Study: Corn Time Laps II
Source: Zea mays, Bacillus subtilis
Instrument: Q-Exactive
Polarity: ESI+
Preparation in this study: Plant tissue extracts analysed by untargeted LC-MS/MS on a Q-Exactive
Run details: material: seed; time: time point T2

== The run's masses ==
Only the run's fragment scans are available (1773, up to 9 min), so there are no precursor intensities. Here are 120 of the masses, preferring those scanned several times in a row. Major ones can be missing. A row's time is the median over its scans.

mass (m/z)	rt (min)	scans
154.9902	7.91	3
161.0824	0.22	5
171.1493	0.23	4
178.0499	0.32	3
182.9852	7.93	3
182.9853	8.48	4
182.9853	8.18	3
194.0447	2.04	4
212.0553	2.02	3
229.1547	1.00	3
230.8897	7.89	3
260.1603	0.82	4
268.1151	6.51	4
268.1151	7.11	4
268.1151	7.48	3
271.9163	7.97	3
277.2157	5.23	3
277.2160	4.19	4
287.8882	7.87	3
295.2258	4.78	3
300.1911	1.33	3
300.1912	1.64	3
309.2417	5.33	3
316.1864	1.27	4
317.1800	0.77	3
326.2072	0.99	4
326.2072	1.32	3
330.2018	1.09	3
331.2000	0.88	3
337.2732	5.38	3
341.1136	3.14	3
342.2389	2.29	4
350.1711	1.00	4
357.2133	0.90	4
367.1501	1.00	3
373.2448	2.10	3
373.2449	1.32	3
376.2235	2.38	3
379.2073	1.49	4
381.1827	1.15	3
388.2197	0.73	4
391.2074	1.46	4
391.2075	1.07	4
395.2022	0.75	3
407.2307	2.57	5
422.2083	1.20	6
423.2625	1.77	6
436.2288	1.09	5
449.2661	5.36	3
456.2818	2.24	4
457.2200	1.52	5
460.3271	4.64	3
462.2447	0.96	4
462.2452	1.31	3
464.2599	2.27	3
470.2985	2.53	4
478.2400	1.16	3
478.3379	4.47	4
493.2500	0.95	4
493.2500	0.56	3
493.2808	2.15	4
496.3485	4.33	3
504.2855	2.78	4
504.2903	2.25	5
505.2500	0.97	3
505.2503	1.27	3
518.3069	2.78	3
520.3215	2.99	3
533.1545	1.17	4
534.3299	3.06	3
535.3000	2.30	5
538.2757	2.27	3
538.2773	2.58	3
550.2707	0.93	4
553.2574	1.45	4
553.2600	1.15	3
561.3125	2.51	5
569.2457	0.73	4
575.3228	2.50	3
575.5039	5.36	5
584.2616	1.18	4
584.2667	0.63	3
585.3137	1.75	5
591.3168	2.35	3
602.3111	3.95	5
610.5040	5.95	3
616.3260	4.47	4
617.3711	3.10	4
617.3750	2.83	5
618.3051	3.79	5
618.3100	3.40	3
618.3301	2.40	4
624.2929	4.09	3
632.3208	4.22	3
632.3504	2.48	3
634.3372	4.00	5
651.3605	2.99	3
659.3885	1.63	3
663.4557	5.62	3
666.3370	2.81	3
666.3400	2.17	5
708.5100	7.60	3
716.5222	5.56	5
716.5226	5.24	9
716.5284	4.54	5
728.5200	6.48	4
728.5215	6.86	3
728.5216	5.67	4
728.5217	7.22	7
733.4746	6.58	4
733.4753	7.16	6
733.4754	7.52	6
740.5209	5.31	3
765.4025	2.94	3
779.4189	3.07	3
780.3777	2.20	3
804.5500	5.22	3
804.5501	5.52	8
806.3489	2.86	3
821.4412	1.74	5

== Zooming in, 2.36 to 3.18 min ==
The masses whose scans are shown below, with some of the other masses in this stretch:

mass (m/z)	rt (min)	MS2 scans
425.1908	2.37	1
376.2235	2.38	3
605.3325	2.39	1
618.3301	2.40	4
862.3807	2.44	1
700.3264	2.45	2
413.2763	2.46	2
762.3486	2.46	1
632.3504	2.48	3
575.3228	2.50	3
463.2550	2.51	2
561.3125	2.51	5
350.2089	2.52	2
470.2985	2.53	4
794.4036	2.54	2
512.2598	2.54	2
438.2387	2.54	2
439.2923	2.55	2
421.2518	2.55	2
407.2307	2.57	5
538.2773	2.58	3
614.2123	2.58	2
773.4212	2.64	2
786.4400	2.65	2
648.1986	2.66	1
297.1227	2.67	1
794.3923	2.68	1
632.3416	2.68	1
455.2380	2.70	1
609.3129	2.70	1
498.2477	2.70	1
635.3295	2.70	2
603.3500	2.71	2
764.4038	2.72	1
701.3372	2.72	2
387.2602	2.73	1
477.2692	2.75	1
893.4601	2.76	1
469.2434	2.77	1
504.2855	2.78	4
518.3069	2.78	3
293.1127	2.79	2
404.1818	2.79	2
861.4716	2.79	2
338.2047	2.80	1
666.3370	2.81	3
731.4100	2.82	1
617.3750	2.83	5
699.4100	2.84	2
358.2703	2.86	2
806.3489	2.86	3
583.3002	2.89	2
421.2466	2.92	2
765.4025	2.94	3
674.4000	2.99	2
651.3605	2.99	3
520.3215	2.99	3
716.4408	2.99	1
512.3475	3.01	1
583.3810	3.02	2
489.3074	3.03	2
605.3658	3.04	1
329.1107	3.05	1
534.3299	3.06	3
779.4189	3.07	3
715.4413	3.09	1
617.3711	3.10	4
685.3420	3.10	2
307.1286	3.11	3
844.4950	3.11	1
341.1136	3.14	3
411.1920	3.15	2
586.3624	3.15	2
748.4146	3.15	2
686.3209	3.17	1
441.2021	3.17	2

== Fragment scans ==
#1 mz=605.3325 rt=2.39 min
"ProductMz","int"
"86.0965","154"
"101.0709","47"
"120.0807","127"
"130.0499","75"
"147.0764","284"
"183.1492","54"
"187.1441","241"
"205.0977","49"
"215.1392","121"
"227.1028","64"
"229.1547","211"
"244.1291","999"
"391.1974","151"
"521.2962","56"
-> Likely formula C29H44N6O8 ([M+H]+, ion C29H45N6O8+). This scan alone may not settle the call.
Annotated peaks: 521.2962 C26H41N4O7+; 391.1974 C19H27N4O5+; 244.1291 C10H18N3O4+; 229.1547 C11H21N2O3+; 215.1392 C10H19N2O3+; 205.0977 C11H13N2O2+; 187.1441 C9H19N2O2+; 183.1492 C10H19N2O+; 147.0764 C5H11N2O3+; 130.0499 C5H8NO3+; 120.0807 C8H10N+; 101.0709 C4H9N2O+; 86.0965 C5H12N+

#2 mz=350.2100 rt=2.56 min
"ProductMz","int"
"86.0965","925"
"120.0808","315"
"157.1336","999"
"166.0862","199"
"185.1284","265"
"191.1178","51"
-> By mass alone: 120.0808 C8H10N+, 86.0965 C5H12N+. Commonly read as 120.0808 (phenylalanine immonium), 86.0965 (leucine or isoleucine immonium), though other structures fit. Formula candidates: C15H32N3O4S+ 0.12.

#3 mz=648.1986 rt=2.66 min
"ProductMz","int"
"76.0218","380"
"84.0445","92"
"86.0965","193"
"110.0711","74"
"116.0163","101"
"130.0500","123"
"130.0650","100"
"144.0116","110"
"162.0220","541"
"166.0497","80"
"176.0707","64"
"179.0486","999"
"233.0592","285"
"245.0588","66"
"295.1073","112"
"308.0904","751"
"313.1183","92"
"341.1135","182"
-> By mass alone: 130.0650 C9H8N+, 130.0500 C5H8NO3+, 110.0711 C5H8N3+, 86.0965 C5H12N+, 84.0445 C4H6NO+. Commonly read as 86.0965 (leucine or isoleucine immonium), though other structures fit.

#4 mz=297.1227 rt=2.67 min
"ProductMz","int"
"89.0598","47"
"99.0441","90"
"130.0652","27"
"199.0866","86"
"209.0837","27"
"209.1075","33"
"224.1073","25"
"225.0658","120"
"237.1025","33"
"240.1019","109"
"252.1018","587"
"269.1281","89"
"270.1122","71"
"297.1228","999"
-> Reads as metal adduct ion.

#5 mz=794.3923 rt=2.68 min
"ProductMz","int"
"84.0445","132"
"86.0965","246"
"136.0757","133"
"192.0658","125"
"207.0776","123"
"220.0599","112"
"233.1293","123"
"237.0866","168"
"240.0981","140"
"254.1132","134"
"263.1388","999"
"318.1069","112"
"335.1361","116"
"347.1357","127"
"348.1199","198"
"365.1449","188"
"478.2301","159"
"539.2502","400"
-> By mass alone: 86.0965 C5H12N+, 84.0445 C4H6NO+. Commonly read as 86.0965 (leucine or isoleucine immonium), though other structures fit.

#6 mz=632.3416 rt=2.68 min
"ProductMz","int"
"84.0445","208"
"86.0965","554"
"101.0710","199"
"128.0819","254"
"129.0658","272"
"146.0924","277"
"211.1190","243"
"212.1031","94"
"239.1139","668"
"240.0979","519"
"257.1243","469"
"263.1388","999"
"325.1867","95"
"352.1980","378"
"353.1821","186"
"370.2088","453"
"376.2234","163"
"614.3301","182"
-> Likely formula C30H45N7O8 ([M+H]+, ion C30H46N7O8+).
Annotated peaks: 614.3301 C30H44N7O7+; 370.2088 C16H28N5O5+; 353.1821 C16H25N4O5+; 263.1388 C14H19N2O3+; 212.1031 C9H14N3O3+; 211.1190 C9H15N4O2+; 146.0924 C5H12N3O2+; 129.0658 C5H9N2O2+; 128.0819 C5H10N3O+; 101.0710 C4H9N2O+; 86.0965 C5H12N+; 84.0445 C4H6NO+

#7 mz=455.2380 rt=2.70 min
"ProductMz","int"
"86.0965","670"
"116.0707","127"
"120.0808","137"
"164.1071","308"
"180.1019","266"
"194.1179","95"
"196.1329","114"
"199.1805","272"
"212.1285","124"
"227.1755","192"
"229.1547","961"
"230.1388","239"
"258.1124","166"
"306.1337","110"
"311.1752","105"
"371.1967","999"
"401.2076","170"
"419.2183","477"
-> Likely formula C22H34N2O8 ([M+H]+, ion C22H35N2O8+).
Chance of each structure for C22H34N2O8 [M+H]+: COC(=O)C(Cc1ccccc1)NC(=O)C(CC(C)C)NCC(=O)C(O)C(O)C(O)CO (in silico), p=11%; none of these, p=89%
Annotated peaks: 419.2183 C22H31N2O6+; 401.2076 C22H29N2O5+; 371.1967 C21H27N2O4+; 311.1752 C19H23N2O2+; 306.1337 C16H20NO5+; 230.1388 C11H20NO4+; 229.1547 C11H21N2O3+; 227.1755 C12H23N2O2+; 212.1285 C11H18NO3+; 199.1805 C11H23N2O+; 196.1329 C11H18NO2+; 194.1179 C11H16NO2+; 180.1019 C10H14NO2+; 164.1071 C10H14NO+; 120.0808 C8H10N+; 116.0707 C5H10NO2+; 86.0965 C5H12N+

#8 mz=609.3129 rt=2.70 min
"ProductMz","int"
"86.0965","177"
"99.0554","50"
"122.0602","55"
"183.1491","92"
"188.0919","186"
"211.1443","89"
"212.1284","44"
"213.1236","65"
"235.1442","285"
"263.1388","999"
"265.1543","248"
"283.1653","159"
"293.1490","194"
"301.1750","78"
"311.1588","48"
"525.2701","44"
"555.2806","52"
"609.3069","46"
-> Likely formula C29H44N4O10 ([M+H]+, ion C29H45N4O10+).
Annotated peaks: 609.3069 C29H45N4O10+ precursor; 555.2806 C29H39N4O7+; 311.1588 C15H23N2O5+; 301.1750 C14H25N2O5+; 293.1490 C15H21N2O4+; 283.1653 C14H23N2O4+; 265.1543 C14H21N2O3+; 263.1388 C14H19N2O3+; 235.1442 C13H19N2O2+; 213.1236 C10H17N2O3+; 212.1284 C11H18NO3+; 211.1443 C11H19N2O2+; 188.0919 C8H14NO4+; 183.1491 C10H19N2O+; 122.0602 C7H8NO+; 99.0554 C4H7N2O+; 86.0965 C5H12N+

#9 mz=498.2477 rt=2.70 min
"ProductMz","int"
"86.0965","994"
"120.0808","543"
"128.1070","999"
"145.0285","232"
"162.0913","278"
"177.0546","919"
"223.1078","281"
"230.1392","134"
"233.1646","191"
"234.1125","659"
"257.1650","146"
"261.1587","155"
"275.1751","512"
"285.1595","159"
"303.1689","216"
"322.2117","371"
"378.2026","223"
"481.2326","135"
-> Best ion formula, uncertain: C23H36N3O9+. This scan alone may not settle the call.
Annotated peaks: 378.2026 C19H28N3O5+; 322.2117 C17H28N3O3+; 303.1689 C17H23N2O3+; 285.1595 C17H21N2O2+; 275.1751 C16H23N2O2+; 261.1587 C15H21N2O2+; 257.1650 C16H21N2O+; 234.1125 C13H16NO3+; 233.1646 C14H21N2O+; 230.1392 C11H20NO4+; 223.1078 C11H15N2O3+; 177.0546 C10H9O3+; 162.0913 C10H12NO+; 145.0285 C9H5O2+; 128.1070 C7H14NO+; 120.0808 C8H10N+; 86.0965 C5H12N+

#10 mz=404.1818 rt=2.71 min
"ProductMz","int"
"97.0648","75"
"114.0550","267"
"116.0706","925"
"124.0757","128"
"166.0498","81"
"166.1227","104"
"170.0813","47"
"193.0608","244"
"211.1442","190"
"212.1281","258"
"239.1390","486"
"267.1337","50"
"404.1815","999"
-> By mass alone: 116.0706 C5H10NO2+, 114.0550 C5H8NO2+. Formula candidates: C20H26N3O6+ 0.40.

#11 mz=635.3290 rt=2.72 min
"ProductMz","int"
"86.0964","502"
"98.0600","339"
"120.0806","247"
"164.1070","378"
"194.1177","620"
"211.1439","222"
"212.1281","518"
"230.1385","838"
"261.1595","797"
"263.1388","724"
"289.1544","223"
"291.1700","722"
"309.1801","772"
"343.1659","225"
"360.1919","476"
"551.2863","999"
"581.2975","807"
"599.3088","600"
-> Precursor loses 2 H2O to 599.3088, 3 H2O to 581.2975. By mass alone: 120.0806 C8H10N+, 86.0964 C5H12N+. Commonly read as 120.0806 (phenylalanine immonium), 86.0964 (leucine or isoleucine immonium), though other structures fit. Formula candidates: C31H47N4O10+ 0.13.

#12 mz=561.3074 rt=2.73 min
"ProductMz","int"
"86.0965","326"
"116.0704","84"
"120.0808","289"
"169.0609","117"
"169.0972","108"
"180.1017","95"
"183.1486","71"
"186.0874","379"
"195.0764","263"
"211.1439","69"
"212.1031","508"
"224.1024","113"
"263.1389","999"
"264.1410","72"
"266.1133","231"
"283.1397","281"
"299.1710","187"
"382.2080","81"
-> Likely formula C27H40N6O7 ([M+H]+, ion C27H41N6O7+).
Annotated peaks: 382.2080 C17H28N5O5+; 299.1710 C13H23N4O4+; 283.1397 C12H19N4O4+; 266.1133 C12H16N3O4+; 263.1389 C14H19N2O3+; 224.1024 C10H14N3O3+; 212.1031 C9H14N3O3+; 211.1439 C11H19N2O2+; 195.0764 C9H11N2O3+; 186.0874 C7H12N3O3+; 183.1486 C10H19N2O+; 180.1017 C10H14NO2+; 169.0972 C8H13N2O2+; 169.0609 C7H9N2O3+; 120.0808 C8H10N+; 116.0704 C5H10NO2+; 86.0965 C5H12N+

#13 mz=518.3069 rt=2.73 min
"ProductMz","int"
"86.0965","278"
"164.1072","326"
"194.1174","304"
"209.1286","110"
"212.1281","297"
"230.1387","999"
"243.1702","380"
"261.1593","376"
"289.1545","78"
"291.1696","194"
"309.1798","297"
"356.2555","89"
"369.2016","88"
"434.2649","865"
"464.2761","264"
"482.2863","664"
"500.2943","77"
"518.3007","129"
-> Precursor loses 2 H2O to 482.2863, 3 H2O to 464.2761. By mass alone: 86.0965 C5H12N+. Commonly read as 86.0965 (leucine or isoleucine immonium), though other structures fit. Formula candidates: C24H44N3O9+ 0.21.

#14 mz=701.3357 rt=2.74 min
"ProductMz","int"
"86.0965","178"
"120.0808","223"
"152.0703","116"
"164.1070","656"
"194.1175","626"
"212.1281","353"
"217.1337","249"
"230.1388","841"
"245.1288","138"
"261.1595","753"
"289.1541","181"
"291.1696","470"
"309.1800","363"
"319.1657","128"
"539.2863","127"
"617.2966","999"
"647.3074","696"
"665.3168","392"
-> Precursor loses 2 H2O to 665.3168, 3 H2O to 647.3074, C6H10O5 to 539.2863. By mass alone: 120.0808 C8H10N+, 86.0965 C5H12N+. Commonly read as 120.0808 (phenylalanine immonium), 86.0965 (leucine or isoleucine immonium), though other structures fit.

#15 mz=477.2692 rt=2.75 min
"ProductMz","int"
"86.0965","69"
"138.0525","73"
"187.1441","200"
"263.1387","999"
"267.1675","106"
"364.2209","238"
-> Likely formula C24H36N4O6 ([M+H]+, ion C24H37N4O6+).
Chance of each structure for C24H36N4O6 [M+H]+: CCC(C)C(NC(=O)C(N)C(C)O)C(=O)N1CCCC1C(=O)NC(Cc1ccccc1)C(=O)O (in silico), p=12%; CC(C)CC(NC(=O)C(N)C(C)O)C(=O)N1CCCC1C(=O)NC(Cc1ccccc1)C(=O)O (in silico), p=7%; none of these, p=81%
Annotated peaks: 364.2209 C19H30N3O4+; 263.1387 C14H19N2O3+; 187.1441 C9H19N2O2+; 86.0965 C5H12N+

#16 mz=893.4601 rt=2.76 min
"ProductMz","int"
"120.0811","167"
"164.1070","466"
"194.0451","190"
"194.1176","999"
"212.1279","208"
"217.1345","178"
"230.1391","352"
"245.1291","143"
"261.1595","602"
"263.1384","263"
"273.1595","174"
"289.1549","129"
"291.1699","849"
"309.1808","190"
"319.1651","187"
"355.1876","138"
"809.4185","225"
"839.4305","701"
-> Precursor loses 3 H2O to 839.4305. By mass alone: 120.0811 C8H10N+. Commonly read as 120.0811 (phenylalanine immonium), though other structures fit.

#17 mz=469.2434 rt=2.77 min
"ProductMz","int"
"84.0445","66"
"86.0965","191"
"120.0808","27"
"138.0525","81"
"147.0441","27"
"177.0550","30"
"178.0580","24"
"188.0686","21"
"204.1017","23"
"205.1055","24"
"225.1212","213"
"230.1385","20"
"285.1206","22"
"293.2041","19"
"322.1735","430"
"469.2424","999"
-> Likely formula C23H34N4O5 ([M+Na]+, ion C23H34N4NaO5+).
Annotated peaks: 469.2424 C23H34N4NaO5+ precursor; 322.1735 C14H25N3NaO4+; 230.1385 C11H20NO4+; 225.1212 C9H18N2NaO3+; 205.1055 C8H14N4NaO+; 204.1017 C12H14NO2+; 188.0686 C9H11NNaO2+; 178.0580 C6H9N3NaO2+; 177.0550 C10H9O3+; 147.0441 C9H7O2+; 138.0525 C5H9NNaO2+; 120.0808 C8H10N+; 86.0965 C5H12N+; 84.0445 C4H6NO+

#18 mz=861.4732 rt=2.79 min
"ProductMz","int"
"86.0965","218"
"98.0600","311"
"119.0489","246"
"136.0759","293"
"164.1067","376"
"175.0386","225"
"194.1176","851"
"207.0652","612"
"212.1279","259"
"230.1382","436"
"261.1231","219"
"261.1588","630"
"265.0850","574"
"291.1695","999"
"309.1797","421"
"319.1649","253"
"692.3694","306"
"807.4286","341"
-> Best ion formula, uncertain: C40H63N10O11+. What was isolated is the M+2 isotope of that ion.

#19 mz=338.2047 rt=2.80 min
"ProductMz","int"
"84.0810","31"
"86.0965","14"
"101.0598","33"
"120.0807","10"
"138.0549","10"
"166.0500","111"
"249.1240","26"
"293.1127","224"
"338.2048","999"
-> Composition C15H29N3NaO4+; not identified further. Another ion of the same compound would help confirm this.

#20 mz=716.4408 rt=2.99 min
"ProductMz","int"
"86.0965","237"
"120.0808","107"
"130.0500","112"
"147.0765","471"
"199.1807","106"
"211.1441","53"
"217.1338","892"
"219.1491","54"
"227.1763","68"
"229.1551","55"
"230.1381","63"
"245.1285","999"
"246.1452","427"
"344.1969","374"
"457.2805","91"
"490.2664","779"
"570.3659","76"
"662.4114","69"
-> Best ion formula, uncertain: C31H67NNaO15+. Another ion of the same compound would help confirm this.

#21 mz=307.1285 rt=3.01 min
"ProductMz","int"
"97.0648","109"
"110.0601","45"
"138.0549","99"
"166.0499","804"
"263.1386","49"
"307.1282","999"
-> Formula candidates: C15H19N2O5+ 0.79. Top candidate: [M+H]+ of C15H18N2O5. If C15H19N2O5+: fragment formulas: 263.1386 C14H19N2O3+, 166.0499 C8H8NO3+, 138.0549 C7H8NO2+, 110.0601 C6H8NO+, 97.0648 C6H9O+.

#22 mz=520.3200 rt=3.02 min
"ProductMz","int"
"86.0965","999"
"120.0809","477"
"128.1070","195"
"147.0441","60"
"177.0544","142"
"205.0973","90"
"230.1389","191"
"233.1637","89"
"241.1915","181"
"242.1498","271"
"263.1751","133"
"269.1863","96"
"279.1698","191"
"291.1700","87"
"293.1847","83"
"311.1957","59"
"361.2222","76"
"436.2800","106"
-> Best ion formula, uncertain: C24H46N3O9+. Another ion of the same compound would help confirm this.
Annotated peaks: 436.2800 C23H38N3O5+; 361.2222 C18H33O7+; 311.1957 C16H27N2O4+; 279.1698 C15H23N2O3+; 269.1863 C14H25N2O3+; 263.1751 C15H23N2O2+; 242.1498 C11H20N3O3+; 241.1915 C13H25N2O2+; 233.1637 C14H21N2O+; 230.1389 C11H20NO4+; 205.0973 C11H13N2O2+; 177.0544 C10H9O3+; 147.0441 C9H7O2+; 128.1070 C7H14NO+; 120.0809 C8H10N+; 86.0965 C5H12N+

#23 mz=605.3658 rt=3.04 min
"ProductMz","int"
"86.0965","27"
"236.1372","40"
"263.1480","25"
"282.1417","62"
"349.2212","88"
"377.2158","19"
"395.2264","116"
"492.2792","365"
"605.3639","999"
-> Likely formula C28H50N6O7 ([M+Na]+, ion C28H50N6NaO7+). Another ion of the same compound would help confirm this.
Annotated peaks: 605.3639 C28H50N6NaO7+ precursor; 236.1372 C10H19N3NaO2+; 86.0965 C5H12N+

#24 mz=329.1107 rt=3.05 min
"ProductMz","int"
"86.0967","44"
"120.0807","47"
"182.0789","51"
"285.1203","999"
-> Best ion formula, uncertain: C15H18N2NaO5+.
Annotated peaks: 285.1203 C14H18N2NaO3+; 182.0789 C7H13NNaO3+; 120.0807 C8H10N+; 86.0967 C5H12N+

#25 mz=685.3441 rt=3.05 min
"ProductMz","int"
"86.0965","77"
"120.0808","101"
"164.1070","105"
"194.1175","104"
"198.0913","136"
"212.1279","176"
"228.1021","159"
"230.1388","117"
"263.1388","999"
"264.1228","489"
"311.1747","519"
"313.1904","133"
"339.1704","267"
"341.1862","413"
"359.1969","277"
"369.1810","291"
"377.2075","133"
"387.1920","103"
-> By mass alone: 120.0808 C8H10N+, 86.0965 C5H12N+.

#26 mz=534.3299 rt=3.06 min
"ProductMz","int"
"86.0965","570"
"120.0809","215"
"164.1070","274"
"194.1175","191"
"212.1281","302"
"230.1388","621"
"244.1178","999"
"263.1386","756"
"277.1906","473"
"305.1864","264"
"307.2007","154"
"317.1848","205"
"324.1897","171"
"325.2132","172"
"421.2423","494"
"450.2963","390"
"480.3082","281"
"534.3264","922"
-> By mass alone: 120.0809 C8H10N+, 86.0965 C5H12N+. Commonly read as 120.0809 (phenylalanine immonium), 86.0965 (leucine or isoleucine immonium), though other structures fit.

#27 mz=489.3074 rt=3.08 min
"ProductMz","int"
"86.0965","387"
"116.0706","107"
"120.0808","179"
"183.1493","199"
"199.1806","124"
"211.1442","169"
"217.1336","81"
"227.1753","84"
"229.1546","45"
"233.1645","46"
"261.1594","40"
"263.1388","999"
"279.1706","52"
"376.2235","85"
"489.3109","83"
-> Likely formula C26H40N4O5 ([M+H]+, ion C26H41N4O5+).
Annotated peaks: 489.3109 C26H41N4O5+ precursor; 376.2235 C20H30N3O4+; 279.1706 C15H23N2O3+; 263.1388 C14H19N2O3+; 261.1594 C15H21N2O2+; 233.1645 C14H21N2O+; 229.1546 C11H21N2O3+; 227.1753 C12H23N2O2+; 217.1336 C13H17N2O+; 211.1442 C11H19N2O2+; 199.1806 C11H23N2O+; 183.1493 C10H19N2O+; 120.0808 C8H10N+; 116.0706 C5H10NO2+; 86.0965 C5H12N+

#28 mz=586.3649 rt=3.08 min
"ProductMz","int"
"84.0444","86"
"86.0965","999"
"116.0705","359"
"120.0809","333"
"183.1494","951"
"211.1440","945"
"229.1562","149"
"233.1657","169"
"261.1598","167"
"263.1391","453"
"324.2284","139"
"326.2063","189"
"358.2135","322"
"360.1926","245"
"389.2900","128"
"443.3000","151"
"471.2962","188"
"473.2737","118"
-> By mass alone: 120.0809 C8H10N+, 116.0705 C5H10NO2+, 86.0965 C5H12N+, 84.0444 C4H6NO+. Commonly read as 120.0809 (phenylalanine immonium), 86.0965 (leucine or isoleucine immonium), though other structures fit.

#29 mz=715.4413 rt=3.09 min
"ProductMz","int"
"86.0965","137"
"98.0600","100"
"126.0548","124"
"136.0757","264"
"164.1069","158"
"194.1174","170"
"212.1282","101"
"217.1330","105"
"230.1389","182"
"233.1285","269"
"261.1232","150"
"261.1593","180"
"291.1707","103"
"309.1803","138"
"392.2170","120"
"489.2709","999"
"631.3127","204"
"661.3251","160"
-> By mass alone: 86.0965 C5H12N+.

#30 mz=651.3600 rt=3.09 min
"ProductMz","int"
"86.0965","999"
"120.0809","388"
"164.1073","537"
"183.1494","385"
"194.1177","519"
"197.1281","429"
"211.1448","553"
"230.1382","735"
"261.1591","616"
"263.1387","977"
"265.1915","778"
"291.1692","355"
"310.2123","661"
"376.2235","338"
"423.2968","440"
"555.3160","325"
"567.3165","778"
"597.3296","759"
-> Likely formula C32H50N4O10 ([M+H]+, ion C32H51N4O10+).
Annotated peaks: 597.3296 C32H45N4O7+; 376.2235 C20H30N3O4+; 310.2123 C16H28N3O3+; 291.1692 C16H23N2O3+; 265.1915 C15H25N2O2+; 263.1387 C14H19N2O3+; 261.1591 C15H21N2O2+; 230.1382 C11H20NO4+; 211.1448 C11H19N2O2+; 197.1281 C10H17N2O2+; 194.1177 C11H16NO2+; 183.1494 C10H19N2O+; 164.1073 C10H14NO+; 120.0809 C8H10N+; 86.0965 C5H12N+

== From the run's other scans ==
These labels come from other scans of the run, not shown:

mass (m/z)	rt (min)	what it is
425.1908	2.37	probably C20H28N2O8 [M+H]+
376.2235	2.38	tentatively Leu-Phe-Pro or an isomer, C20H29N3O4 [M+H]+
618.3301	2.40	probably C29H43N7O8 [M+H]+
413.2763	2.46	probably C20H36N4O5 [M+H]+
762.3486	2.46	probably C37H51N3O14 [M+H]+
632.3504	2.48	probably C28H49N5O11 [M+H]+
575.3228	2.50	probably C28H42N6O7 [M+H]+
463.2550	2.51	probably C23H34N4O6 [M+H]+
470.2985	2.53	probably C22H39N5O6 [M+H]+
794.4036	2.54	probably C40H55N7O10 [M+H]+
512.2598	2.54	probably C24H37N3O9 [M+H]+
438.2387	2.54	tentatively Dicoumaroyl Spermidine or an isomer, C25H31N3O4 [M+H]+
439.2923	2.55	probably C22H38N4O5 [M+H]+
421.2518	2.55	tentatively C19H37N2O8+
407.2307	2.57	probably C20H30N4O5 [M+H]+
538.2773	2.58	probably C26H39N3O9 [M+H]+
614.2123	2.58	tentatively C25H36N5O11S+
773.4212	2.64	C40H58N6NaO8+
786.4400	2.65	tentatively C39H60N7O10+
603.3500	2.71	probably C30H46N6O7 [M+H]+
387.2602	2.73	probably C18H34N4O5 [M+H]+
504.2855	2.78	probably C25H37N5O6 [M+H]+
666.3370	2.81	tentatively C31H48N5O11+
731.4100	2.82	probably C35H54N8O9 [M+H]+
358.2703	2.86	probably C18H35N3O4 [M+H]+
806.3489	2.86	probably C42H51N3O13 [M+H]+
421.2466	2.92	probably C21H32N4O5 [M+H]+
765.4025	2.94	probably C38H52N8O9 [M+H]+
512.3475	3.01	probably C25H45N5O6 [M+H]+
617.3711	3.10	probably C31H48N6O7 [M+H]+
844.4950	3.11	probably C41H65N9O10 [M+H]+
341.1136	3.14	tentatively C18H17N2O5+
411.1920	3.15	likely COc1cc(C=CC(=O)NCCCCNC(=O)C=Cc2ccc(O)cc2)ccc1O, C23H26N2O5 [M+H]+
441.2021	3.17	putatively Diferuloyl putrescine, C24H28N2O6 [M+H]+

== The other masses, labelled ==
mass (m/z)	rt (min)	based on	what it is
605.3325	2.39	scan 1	probably C29H44N6O8 [M+H]+
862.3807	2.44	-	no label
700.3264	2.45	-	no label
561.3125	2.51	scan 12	probably C27H40N6O7 [M+H]+
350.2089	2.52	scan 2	no label
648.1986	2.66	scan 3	no label
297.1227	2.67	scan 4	probably a metal adduct ion
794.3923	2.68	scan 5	no label
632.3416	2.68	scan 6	probably C30H45N7O8 [M+H]+
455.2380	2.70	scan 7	probably C22H34N2O8 [M+H]+
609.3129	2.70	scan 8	probably C29H44N4O10 [M+H]+
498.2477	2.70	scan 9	tentatively C23H36N3O9+
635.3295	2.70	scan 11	no label
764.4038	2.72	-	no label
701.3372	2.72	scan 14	no label
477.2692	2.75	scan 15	probably C24H36N4O6 [M+H]+
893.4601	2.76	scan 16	no label
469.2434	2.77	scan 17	probably C23H34N4O5 [M+Na]+
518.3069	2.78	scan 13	no label
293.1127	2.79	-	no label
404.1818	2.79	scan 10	no label
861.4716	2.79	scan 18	perhaps an isotope peak of C40H63N10O11+
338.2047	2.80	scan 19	probably C15H29N3NaO4+
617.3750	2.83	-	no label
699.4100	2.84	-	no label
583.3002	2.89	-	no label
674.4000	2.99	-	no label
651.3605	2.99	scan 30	probably C32H50N4O10 [M+H]+
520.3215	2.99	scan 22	tentatively C24H46N3O9+
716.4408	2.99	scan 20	tentatively C31H67NNaO15+
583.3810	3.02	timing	probably [M+H]+ of the molecule that gives 605.3658 (C28H50N6O7)
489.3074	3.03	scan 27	probably C26H40N4O5 [M+H]+
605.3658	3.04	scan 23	probably C28H50N6O7 [M+Na]+
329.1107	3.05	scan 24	tentatively C15H18N2NaO5+
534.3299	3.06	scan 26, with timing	probably [M+Na]+ of the molecule that gives 512.3475 (C25H45N5O6)
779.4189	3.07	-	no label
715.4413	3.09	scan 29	no label
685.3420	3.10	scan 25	no label
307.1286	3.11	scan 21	no label
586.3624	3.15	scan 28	no label
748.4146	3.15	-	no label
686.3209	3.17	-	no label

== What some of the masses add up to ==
- At 3.01 min, 2 masses probably come from one molecule, C25H45N5O6: 512.3475 [M+H]+ and 534.3299 [M+Na]+.
- At 3.04 min, 2 masses probably come from one molecule, C28H50N6O7: 605.3658 [M+Na]+ and 583.3810 [M+H]+.